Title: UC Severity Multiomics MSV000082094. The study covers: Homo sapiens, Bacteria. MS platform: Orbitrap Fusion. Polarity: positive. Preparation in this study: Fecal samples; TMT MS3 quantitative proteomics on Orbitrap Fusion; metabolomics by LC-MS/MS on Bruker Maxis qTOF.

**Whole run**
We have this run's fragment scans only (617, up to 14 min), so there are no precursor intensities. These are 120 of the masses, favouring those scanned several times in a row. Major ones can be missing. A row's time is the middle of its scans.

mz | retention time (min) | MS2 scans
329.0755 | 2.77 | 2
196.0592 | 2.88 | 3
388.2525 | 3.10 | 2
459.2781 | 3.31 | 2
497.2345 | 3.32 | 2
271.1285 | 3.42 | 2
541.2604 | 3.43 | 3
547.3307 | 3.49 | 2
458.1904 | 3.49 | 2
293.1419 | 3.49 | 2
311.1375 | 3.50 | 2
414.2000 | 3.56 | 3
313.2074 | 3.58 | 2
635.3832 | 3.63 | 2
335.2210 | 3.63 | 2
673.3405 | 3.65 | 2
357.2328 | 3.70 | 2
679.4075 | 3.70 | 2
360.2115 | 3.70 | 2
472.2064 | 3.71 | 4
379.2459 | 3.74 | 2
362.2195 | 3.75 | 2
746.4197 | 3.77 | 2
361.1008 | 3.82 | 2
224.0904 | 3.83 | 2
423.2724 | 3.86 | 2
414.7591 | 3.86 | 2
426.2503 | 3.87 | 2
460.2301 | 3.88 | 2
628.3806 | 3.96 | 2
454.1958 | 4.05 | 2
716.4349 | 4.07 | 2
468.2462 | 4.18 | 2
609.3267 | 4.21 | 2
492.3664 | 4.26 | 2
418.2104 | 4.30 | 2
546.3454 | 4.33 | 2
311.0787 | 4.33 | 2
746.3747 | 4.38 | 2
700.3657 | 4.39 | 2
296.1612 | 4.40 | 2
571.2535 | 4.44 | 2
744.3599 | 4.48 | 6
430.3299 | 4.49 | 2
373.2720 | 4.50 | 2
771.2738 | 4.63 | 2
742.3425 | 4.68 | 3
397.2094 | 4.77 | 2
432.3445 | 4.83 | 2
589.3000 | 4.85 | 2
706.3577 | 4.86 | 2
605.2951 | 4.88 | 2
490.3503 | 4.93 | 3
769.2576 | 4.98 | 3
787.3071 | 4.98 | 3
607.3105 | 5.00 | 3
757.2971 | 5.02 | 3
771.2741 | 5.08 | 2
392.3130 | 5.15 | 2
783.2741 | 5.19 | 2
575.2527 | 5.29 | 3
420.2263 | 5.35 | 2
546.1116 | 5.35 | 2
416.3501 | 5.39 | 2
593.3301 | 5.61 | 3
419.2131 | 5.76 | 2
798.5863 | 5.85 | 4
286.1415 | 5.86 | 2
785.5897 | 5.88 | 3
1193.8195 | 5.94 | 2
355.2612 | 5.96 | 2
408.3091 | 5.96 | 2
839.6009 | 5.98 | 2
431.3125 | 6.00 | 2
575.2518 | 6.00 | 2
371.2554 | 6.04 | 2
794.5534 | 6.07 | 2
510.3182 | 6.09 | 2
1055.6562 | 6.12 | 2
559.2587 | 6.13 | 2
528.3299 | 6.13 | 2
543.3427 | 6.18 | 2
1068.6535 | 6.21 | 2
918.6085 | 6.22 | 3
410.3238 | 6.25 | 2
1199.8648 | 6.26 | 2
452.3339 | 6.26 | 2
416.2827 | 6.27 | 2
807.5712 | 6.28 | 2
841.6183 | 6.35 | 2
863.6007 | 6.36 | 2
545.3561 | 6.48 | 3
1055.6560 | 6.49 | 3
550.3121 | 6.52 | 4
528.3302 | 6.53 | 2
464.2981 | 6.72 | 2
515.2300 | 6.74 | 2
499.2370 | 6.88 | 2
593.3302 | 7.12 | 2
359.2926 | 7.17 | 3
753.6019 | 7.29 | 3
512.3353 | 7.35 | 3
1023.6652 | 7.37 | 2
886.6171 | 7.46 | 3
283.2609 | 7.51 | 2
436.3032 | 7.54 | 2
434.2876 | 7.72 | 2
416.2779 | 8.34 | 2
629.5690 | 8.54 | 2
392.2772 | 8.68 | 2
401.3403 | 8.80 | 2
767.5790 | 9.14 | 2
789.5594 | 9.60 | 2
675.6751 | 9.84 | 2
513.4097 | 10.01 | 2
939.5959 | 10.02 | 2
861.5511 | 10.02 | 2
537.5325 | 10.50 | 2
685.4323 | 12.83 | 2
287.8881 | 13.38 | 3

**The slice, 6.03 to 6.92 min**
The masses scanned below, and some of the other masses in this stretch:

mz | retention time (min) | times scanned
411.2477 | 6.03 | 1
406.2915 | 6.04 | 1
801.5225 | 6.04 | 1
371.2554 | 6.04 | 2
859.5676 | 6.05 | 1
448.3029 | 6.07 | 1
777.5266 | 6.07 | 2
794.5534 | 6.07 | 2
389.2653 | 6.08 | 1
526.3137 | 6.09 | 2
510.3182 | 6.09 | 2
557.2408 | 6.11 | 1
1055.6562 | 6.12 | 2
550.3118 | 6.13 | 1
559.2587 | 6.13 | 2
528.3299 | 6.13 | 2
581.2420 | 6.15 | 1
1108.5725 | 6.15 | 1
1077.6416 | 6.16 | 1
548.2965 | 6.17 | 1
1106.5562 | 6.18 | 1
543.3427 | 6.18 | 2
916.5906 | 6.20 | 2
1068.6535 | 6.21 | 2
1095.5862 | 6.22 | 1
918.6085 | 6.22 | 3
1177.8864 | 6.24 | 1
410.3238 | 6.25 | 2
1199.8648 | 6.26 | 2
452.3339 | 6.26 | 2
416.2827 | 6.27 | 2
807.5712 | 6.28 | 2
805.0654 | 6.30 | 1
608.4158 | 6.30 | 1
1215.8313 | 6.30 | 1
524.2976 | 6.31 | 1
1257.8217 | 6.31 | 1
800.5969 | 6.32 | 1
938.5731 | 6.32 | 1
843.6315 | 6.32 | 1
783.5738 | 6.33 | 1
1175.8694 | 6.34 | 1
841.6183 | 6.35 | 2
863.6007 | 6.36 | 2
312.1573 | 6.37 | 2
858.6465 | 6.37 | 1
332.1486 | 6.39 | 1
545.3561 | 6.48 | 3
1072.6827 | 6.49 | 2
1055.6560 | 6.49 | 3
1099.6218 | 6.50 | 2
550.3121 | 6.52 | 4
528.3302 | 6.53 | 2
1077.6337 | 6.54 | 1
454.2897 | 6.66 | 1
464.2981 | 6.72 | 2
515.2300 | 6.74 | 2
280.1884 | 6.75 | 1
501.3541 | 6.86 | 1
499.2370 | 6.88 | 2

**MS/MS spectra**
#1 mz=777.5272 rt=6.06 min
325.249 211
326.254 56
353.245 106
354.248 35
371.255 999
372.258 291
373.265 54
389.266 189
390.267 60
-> Composition C48H73O8+; not identified further. Estimated probability 1.00. Likely class: Steroids and steroid derivatives.

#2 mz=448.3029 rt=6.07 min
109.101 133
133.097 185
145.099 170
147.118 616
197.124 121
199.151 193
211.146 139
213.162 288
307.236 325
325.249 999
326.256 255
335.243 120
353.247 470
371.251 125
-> Composition C26H42NO5+; not identified further. Estimated probability 0.95. Likely class: Steroids and steroid derivatives.

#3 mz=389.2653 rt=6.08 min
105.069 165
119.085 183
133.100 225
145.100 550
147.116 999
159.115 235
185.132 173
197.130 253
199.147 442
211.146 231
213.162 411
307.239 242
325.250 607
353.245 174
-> Composition C24H37O4+; not identified further. Estimated probability 1.00. Likely class: Steroids and steroid derivatives.

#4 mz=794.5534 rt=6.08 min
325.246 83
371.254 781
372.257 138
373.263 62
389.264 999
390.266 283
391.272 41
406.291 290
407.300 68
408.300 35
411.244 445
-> Best ion formula, uncertain: C48H76NO8+. Another ion of the same compound would help confirm this. Estimated probability 0.77.

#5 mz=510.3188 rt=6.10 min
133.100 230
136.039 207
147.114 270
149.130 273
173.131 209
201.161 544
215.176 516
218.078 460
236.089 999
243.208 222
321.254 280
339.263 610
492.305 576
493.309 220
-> Best ion formula, uncertain: C31H44NO5+. Another ion of the same compound would help confirm this. Some main peaks are unassigned, so the spectrum may be mixed.

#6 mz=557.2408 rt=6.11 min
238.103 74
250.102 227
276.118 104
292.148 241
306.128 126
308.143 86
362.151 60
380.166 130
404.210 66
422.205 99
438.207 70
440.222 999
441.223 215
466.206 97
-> Composition C33H34FN2O5+; not identified further. Estimated probability 0.92. Likely class: Pyrroles.

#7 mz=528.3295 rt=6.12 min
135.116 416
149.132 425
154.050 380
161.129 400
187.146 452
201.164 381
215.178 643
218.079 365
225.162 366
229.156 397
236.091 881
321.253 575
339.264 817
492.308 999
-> Likely formula C31H45NO6 ([M+H]+, ion C31H46NO6+). Estimated probability 0.95. Likely class: Steroids and steroid derivatives.
Candidates for C31H45NO6 [M+H]+, with the chance of each:
- CC(CCC(=O)Nc1ccc(O)c(C(=O)O)c1)C1CCC2C3CCC4CC(O)CCC4(C)C3CC(O)C12C (in silico), p=0.18
- CC(CCC(=O)Nc1ccc(O)c(C(=O)O)c1)C1CCC2C3C(O)CC4CC(O)CCC4(C)C3CCC12C, p=0.06
- not listed, p=0.76

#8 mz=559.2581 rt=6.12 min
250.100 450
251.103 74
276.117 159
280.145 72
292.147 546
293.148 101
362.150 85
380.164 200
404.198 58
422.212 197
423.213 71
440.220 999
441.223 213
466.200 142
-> Likely formula C33H35FN2O5 ([M+H]+, ion C33H36FN2O5+). Estimated probability 0.99. Likely class: Pyrroles.

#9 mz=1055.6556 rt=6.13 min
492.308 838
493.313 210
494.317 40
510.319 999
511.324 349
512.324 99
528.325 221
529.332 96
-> Appears at about the same time as scan 7, and the two masses fit one molecule, C31H45NO6, as [M+H]+ there and [2M+H]+ here. That would make the ion C62H91N2O12+.

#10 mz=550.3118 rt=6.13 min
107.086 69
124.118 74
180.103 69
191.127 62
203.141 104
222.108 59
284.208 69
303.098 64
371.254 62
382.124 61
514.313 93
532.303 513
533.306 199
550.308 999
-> Elutes with scan 7, and together they fit one molecule, C31H45NO6, as [M+H]+ there and [M+Na]+ here. That would make the ion C31H45NNaO6+.

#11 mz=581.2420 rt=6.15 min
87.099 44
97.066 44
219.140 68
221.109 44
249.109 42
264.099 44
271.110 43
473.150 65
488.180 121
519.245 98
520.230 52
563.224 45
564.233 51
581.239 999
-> Elutes with scan 8, and the two masses fit one molecule, C33H35FN2O5, as [M+H]+ there and [M+Na]+ here. The ion is then C33H35FN2NaO5+.

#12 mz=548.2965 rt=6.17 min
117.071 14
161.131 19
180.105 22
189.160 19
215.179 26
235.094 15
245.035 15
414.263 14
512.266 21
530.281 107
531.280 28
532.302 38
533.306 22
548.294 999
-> Best ion formula, uncertain: C31H43NNaO6+. Another ion of the same compound would help confirm this.

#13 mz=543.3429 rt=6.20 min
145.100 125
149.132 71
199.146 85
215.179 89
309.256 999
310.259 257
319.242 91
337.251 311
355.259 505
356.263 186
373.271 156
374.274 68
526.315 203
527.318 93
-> Best ion formula, uncertain: C31H47N2O6+. Estimated probability 0.56.
Candidates for C31H43NO6 [M+NH4]+, with the chance of each:
- Cc1ccc(OC(=O)CCC(C)C2CCC3C4CCC5CC(O)CCC5(C)C4CC(=O)C23C)c([N+](=O)[O-])c1 (in silico), p=0.06
- CC(CCC(=O)Nc1ccc(O)c(C(=O)O)c1)C1CCC2C3CCC4CC(O)CCC4(C)C3CC(=O)C12C (in silico), p=0.04
- not listed, p=0.90

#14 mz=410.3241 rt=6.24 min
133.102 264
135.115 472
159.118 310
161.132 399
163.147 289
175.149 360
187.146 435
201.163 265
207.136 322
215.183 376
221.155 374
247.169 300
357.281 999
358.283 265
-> Composition C24H44NO4+; not identified further.

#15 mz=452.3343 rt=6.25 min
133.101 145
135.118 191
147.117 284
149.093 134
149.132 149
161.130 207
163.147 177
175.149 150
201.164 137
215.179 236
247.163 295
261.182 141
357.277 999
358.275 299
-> Likely formula C26H42O5 ([M+NH4]+, ion C26H46NO5+). Estimated probability 0.80. Likely class: Steroids and steroid derivatives.
Candidates for C26H42O5 [M+NH4]+, with the chance of each:
- CC(=O)OC1CCC2(C)C(CCC3C2CC(O)C2(C)C(C(C)CCC(=O)O)CCC32)C1, p=0.21
- CC(=O)OC1CC2CC(O)CCC2(C)C2CCC3(C)C(C(C)CCC(=O)O)CCC3C12, p=0.17
- CC(=O)OC1CCC2(C)C(C1)CC(O)C1C2CCC2(C)C(C(C)CCC(=O)O)CCC12, p=0.11
- CC(=O)OC1CC2C(CCC3CC(O)CCC32C)C2CCC(C(C)CCC(=O)O)C12C, p=0.06
- CC(=O)OC1CCC2(C)C3CCC4(C)C(C(C)CCC(=O)O)CCC4C3CCC2(O)C1, p=0.04
- not listed, p=0.41

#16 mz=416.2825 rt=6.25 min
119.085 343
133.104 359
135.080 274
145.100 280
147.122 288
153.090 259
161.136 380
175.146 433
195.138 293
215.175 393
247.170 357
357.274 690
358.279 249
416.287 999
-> Fragments with one fitting formula: 119.085 C9H11+.

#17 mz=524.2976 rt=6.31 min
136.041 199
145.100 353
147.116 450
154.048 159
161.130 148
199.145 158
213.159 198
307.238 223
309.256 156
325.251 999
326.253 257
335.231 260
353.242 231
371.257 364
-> Fragments with one fitting formula: 147.116 C11H15+.

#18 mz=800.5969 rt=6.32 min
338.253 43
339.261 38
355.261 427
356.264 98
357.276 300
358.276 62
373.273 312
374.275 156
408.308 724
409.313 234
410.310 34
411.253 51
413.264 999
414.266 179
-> Best ion formula, uncertain: C48H82NO8+. Estimated probability 0.62.

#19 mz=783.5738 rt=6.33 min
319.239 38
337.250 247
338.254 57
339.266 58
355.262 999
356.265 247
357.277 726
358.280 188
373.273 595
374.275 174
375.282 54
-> [M+H]+ of C48H78O8; a weak lead is CC(CCC(=O)O)C1CCC2C3C(O)CC4CC(OC(=O)CCC(C)C5CCC6C7C(O)CC8CC(O)CCC8(C)C7CC(O)C56C)CCC4(C)C3CCC12C or something close to it. Estimated probability 0.51.
Candidates for C48H78O8 [M+H]+, with the chance of each:
- CC(CCC(=O)O)C1CCC2C3C(O)CC4CC(OC(=O)CCC(C)C5CCC6C7C(O)CC8CC(O)CCC8(C)C7CC(O)C56C)CCC4(C)C3CCC12C, p=0.24
- CC(CCC(=O)OC1CCC2(C)C(C1)CC(O)C1C2CC(O)C2(C)C(C(C)CCC(=O)O)CCC12)C1CCC2C3CCC4CC(O)CCC4(C)C3CC(O)C12C, p=0.12
- CC(CCC(=O)OC1CCC2(C)C(C1)CC(O)C1C2CC(O)C2(C)C(C(C)CCC(=O)O)CCC12)C1CCC2C3C(O)CC4CC(O)CCC4(C)C3CCC12C, p=0.07
- not listed, p=0.57

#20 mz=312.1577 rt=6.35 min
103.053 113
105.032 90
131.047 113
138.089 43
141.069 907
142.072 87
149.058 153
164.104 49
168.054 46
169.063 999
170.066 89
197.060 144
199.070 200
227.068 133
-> Composition C19H22NO3+; not identified further. Estimated probability 0.98. Likely class: Benzodioxoles. This scan alone may not settle the call.

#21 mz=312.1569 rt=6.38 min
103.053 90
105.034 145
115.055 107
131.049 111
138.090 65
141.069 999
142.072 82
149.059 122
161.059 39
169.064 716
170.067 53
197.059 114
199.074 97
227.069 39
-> Composition C19H22NO3+; not identified further. Estimated probability 1.00. Likely class: Benzodioxoles.

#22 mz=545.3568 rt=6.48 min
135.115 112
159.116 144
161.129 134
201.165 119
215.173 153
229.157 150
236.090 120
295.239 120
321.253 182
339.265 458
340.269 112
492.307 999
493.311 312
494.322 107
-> Likely formula C31H45NO6 ([M+NH4]+, ion C31H49N2O6+). Estimated probability 0.75. Likely class: Steroids and steroid derivatives.
Candidates for C31H45NO6 [M+NH4]+, with the chance of each:
- CC(CCC(=O)Nc1ccc(O)c(C(=O)O)c1)C1CCC2C3C(O)CC4CC(O)CCC4(C)C3CCC12C, p=0.36
- not listed, p=0.64

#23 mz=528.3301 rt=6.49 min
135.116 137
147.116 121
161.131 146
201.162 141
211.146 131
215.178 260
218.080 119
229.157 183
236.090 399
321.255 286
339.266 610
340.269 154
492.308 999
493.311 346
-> Comes out with scan 22, and together they fit one molecule, C31H45NO6, as [M+NH4]+ there and [M+H]+ here. So this ion is probably C31H46NO6+.

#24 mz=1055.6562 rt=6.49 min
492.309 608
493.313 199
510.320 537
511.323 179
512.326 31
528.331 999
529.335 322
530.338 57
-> Comes out with scan 22, and together they fit one molecule, C31H45NO6, as [M+NH4]+ there and [2M+H]+ here. So this ion is probably C62H91N2O12+.

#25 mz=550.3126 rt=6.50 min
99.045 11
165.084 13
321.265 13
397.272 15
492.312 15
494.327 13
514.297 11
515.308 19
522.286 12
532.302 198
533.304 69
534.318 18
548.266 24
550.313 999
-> Appears at about the same time as scan 22, and together they fit one molecule, C31H45NO6, as [M+NH4]+ there and [M+Na]+ here. That would make the ion C31H45NNaO6+.

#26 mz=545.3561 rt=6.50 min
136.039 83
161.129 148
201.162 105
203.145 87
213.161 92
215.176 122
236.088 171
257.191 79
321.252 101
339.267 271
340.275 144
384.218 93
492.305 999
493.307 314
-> Likely formula C31H45NO6 ([M+NH4]+, ion C31H49N2O6+). Estimated probability 0.73. Likely class: Steroids and steroid derivatives.
Candidates for C31H45NO6 [M+NH4]+, with the chance of each:
- CC(CCC(=O)Nc1ccc(O)c(C(=O)O)c1)C1CCC2C3C(O)CC4CC(O)CCC4(C)C3CCC12C, p=0.35
- not listed, p=0.65

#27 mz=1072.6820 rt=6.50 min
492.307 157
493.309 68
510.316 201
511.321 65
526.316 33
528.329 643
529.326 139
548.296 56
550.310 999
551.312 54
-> Best ion formula, uncertain: C62H94N3O12+. Another ion of the same compound would help confirm this. Some main peaks are unassigned, so the spectrum may be mixed.

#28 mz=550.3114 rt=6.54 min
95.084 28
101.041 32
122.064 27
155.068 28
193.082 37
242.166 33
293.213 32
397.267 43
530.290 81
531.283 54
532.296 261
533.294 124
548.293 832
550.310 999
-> Comes out with scan 22, and the two masses fit one molecule, C31H45NO6, as [M+NH4]+ there and [M+Na]+ here. That would make the ion C31H45NNaO6+.

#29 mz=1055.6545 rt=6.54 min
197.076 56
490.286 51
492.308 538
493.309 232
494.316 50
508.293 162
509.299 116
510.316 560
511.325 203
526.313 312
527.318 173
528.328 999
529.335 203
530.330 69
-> Elutes with scan 22, and together they fit one molecule, C31H45NO6, as [M+NH4]+ there and [2M+H]+ here. That would make the ion C62H91N2O12+.

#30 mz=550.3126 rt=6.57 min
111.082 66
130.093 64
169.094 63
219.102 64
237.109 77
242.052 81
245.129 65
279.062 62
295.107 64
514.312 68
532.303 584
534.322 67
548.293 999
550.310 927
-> Comes out with scan 22, and together they fit one molecule, C31H45NO6, as [M+NH4]+ there and [M+Na]+ here. So this ion is probably C31H45NNaO6+.

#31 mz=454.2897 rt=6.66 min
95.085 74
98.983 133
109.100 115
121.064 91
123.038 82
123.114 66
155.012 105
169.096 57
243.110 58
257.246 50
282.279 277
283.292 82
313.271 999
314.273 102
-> [M+H]+ of LPE 16:0, C21H44NO7P (rule-based lipid annotation). Branching and the place of the chain on the backbone are not determined.

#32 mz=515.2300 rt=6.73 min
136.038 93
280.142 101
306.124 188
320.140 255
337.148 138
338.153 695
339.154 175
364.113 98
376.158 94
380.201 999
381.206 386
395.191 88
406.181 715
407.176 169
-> Likely formula C31H31FN2O4 ([M+H]+, ion C31H32FN2O4+). Estimated probability 0.79.
Candidates for C31H31FN2O4 [M+H]+, with the chance of each:
- CC(C)c1c(C(=O)Nc2ccc(O)cc2)c(-c2ccccc2)c(-c2ccc(F)cc2)n1CCCCC(=O)O (in silico), p=0.16
- not listed, p=0.84

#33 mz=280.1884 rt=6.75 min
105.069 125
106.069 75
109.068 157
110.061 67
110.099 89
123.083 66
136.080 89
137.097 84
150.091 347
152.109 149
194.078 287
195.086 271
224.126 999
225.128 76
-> Likely formula C16H25NO3 ([M+H]+, ion C16H26NO3+). This scan alone may not settle the call. Estimated probability 0.91.
Candidates for C16H25NO3 [M+H]+, with the chance of each:
- Axomadol, COc1cccc(C2(O)CC(O)CCC2CN(C)C)c1, p=0.14
- not listed, p=0.86

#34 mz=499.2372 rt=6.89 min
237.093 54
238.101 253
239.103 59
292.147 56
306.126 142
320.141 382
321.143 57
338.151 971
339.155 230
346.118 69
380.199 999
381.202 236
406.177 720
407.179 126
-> [M+H]+ of C31H31FN2O3, probably CC(C)c1c(C(=O)Nc2ccccc2)c(-c2ccccc2)c(-c2ccc(F)cc2)n1CCCCC(=O)O. Estimated probability 0.74. Likely class: Pyrroles.
Candidates for C31H31FN2O3 [M+H]+, with the chance of each:
- CC(C)c1c(C(=O)Nc2ccccc2)c(-c2ccccc2)c(-c2ccc(F)cc2)n1CCCCC(=O)O, p=0.74
- not listed, p=0.26

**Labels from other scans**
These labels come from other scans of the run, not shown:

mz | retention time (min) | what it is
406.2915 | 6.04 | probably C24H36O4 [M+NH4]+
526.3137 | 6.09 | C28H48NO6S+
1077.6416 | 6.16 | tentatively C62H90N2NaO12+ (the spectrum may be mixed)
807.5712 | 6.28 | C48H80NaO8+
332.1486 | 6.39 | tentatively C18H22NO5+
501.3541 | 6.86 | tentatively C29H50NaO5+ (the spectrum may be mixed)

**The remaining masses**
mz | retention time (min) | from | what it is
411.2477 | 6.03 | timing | probably [M+Na]+ of the molecule that gives 406.2915 (C24H36O4)
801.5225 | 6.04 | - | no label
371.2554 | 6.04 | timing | probably [M+H-H2O]+ of the molecule that gives 406.2915 (C24H36O4)
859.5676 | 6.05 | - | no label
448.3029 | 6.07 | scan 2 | C26H42NO5+
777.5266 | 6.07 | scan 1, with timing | probably [2M+H]+ of the molecule that gives 406.2915 (C24H36O4)
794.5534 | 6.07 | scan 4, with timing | probably [2M+NH4]+ of the molecule that gives 406.2915 (C24H36O4)
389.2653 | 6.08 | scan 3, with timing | probably [M+H]+ of the molecule that gives 406.2915 (C24H36O4)
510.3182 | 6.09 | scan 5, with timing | probably [M+H-H2O]+ of the molecule that gives 528.3299 (C31H45NO6)
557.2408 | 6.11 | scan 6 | C33H34FN2O5+
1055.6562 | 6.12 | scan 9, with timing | probably [2M+H]+ of the molecule that gives 528.3299 (C31H45NO6)
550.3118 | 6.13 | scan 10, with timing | probably [M+Na]+ of the molecule that gives 528.3299 (C31H45NO6)
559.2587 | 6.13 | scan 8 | probably C33H35FN2O5 [M+H]+
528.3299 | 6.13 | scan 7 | probably C31H45NO6 [M+H]+
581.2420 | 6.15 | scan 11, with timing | probably [M+Na]+ of the molecule that gives 559.2587 (C33H35FN2O5)
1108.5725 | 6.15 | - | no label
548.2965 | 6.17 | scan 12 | tentatively C31H43NNaO6+
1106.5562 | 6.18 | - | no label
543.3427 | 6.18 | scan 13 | tentatively C31H47N2O6+
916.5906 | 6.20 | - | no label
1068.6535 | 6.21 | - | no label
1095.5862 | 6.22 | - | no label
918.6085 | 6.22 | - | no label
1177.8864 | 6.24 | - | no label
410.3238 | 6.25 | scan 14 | probably C24H44NO4+
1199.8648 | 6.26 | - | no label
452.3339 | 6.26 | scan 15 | probably C26H42O5 [M+NH4]+
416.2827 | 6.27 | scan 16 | no label
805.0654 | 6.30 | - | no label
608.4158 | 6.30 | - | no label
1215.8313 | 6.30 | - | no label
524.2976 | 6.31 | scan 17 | no label
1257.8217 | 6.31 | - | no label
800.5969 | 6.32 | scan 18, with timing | probably [M+NH4]+ of the molecule that gives 783.5738 (C48H78O8)
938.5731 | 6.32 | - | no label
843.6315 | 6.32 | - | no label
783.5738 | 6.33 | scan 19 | tentatively CC(CCC(=O)O)C1CCC2C3C(O)CC4CC(OC(=O)CCC(C)C5CCC6C7C(O)CC8CC(O)CCC8(C)C7CC(O)C56C)CCC4(C)C3CCC12C or an isomer, C48H78O8 [M+H]+
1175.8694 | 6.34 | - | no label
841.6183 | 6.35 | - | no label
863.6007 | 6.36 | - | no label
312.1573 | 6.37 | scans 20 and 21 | probably C19H22NO3+
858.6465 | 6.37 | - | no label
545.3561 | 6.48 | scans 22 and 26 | probably C31H45NO6 [M+NH4]+
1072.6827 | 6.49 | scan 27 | tentatively C62H94N3O12+ (the spectrum may be mixed)
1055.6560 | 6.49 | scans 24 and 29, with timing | probably [2M+H]+ of the molecule that gives 545.3561 (C31H45NO6)
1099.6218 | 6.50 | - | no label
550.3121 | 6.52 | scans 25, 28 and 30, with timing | probably [M+Na]+ of the molecule that gives 545.3561 (C31H45NO6)
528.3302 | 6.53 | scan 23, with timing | probably [M+H]+ of the molecule that gives 545.3561 (C31H45NO6)
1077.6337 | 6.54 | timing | probably [2M+Na]+ of the molecule that gives 545.3561 (C31H45NO6)
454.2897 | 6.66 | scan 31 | LPE 16:0, C21H44NO7P [M+H]+
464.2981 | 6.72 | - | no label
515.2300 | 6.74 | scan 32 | probably C31H31FN2O4 [M+H]+
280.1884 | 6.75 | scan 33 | probably C16H25NO3 [M+H]+
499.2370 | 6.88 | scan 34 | likely CC(C)c1c(C(=O)Nc2ccccc2)c(-c2ccccc2)c(-c2ccc(F)cc2)n1CCCCC(=O)O, C31H31FN2O3 [M+H]+

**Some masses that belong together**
- At 6.04 min, 6 masses probably come from one molecule, C24H36O4: 406.2915 [M+NH4]+, 389.2653 [M+H]+, 411.2477 [M+Na]+, 371.2554 [M+H-H2O]+, 777.5266 [2M+H]+ and 794.5534 [2M+NH4]+.
- At 6.13 min, 2 masses probably come from one molecule, C33H35FN2O5: 559.2587 [M+H]+ and 581.2420 [M+Na]+.
- At 6.13 min, 4 masses probably come from one molecule, C31H45NO6: 528.3299 [M+H]+, 550.3118 [M+Na]+, 510.3182 [M+H-H2O]+ and 1055.6562 [2M+H]+.
- At 6.33 min, 2 masses probably come from one molecule, tentatively CC(CCC(=O)O)C1CCC2C3C(O)CC4CC(OC(=O)CCC(C)C5CCC6C7C(O)CC8CC(O)CCC8(C)C7CC(O)C56C)CCC4(C)C3CCC12C or an isomer (C48H78O8): 783.5738 [M+H]+ and 800.5969 [M+NH4]+.
- At 6.48 min, 5 masses probably come from one molecule, C31H45NO6: 545.3561 [M+NH4]+, 528.3302 [M+H]+, 550.3121 [M+Na]+, 1055.6560 [2M+H]+ and 1077.6337 [2M+Na]+.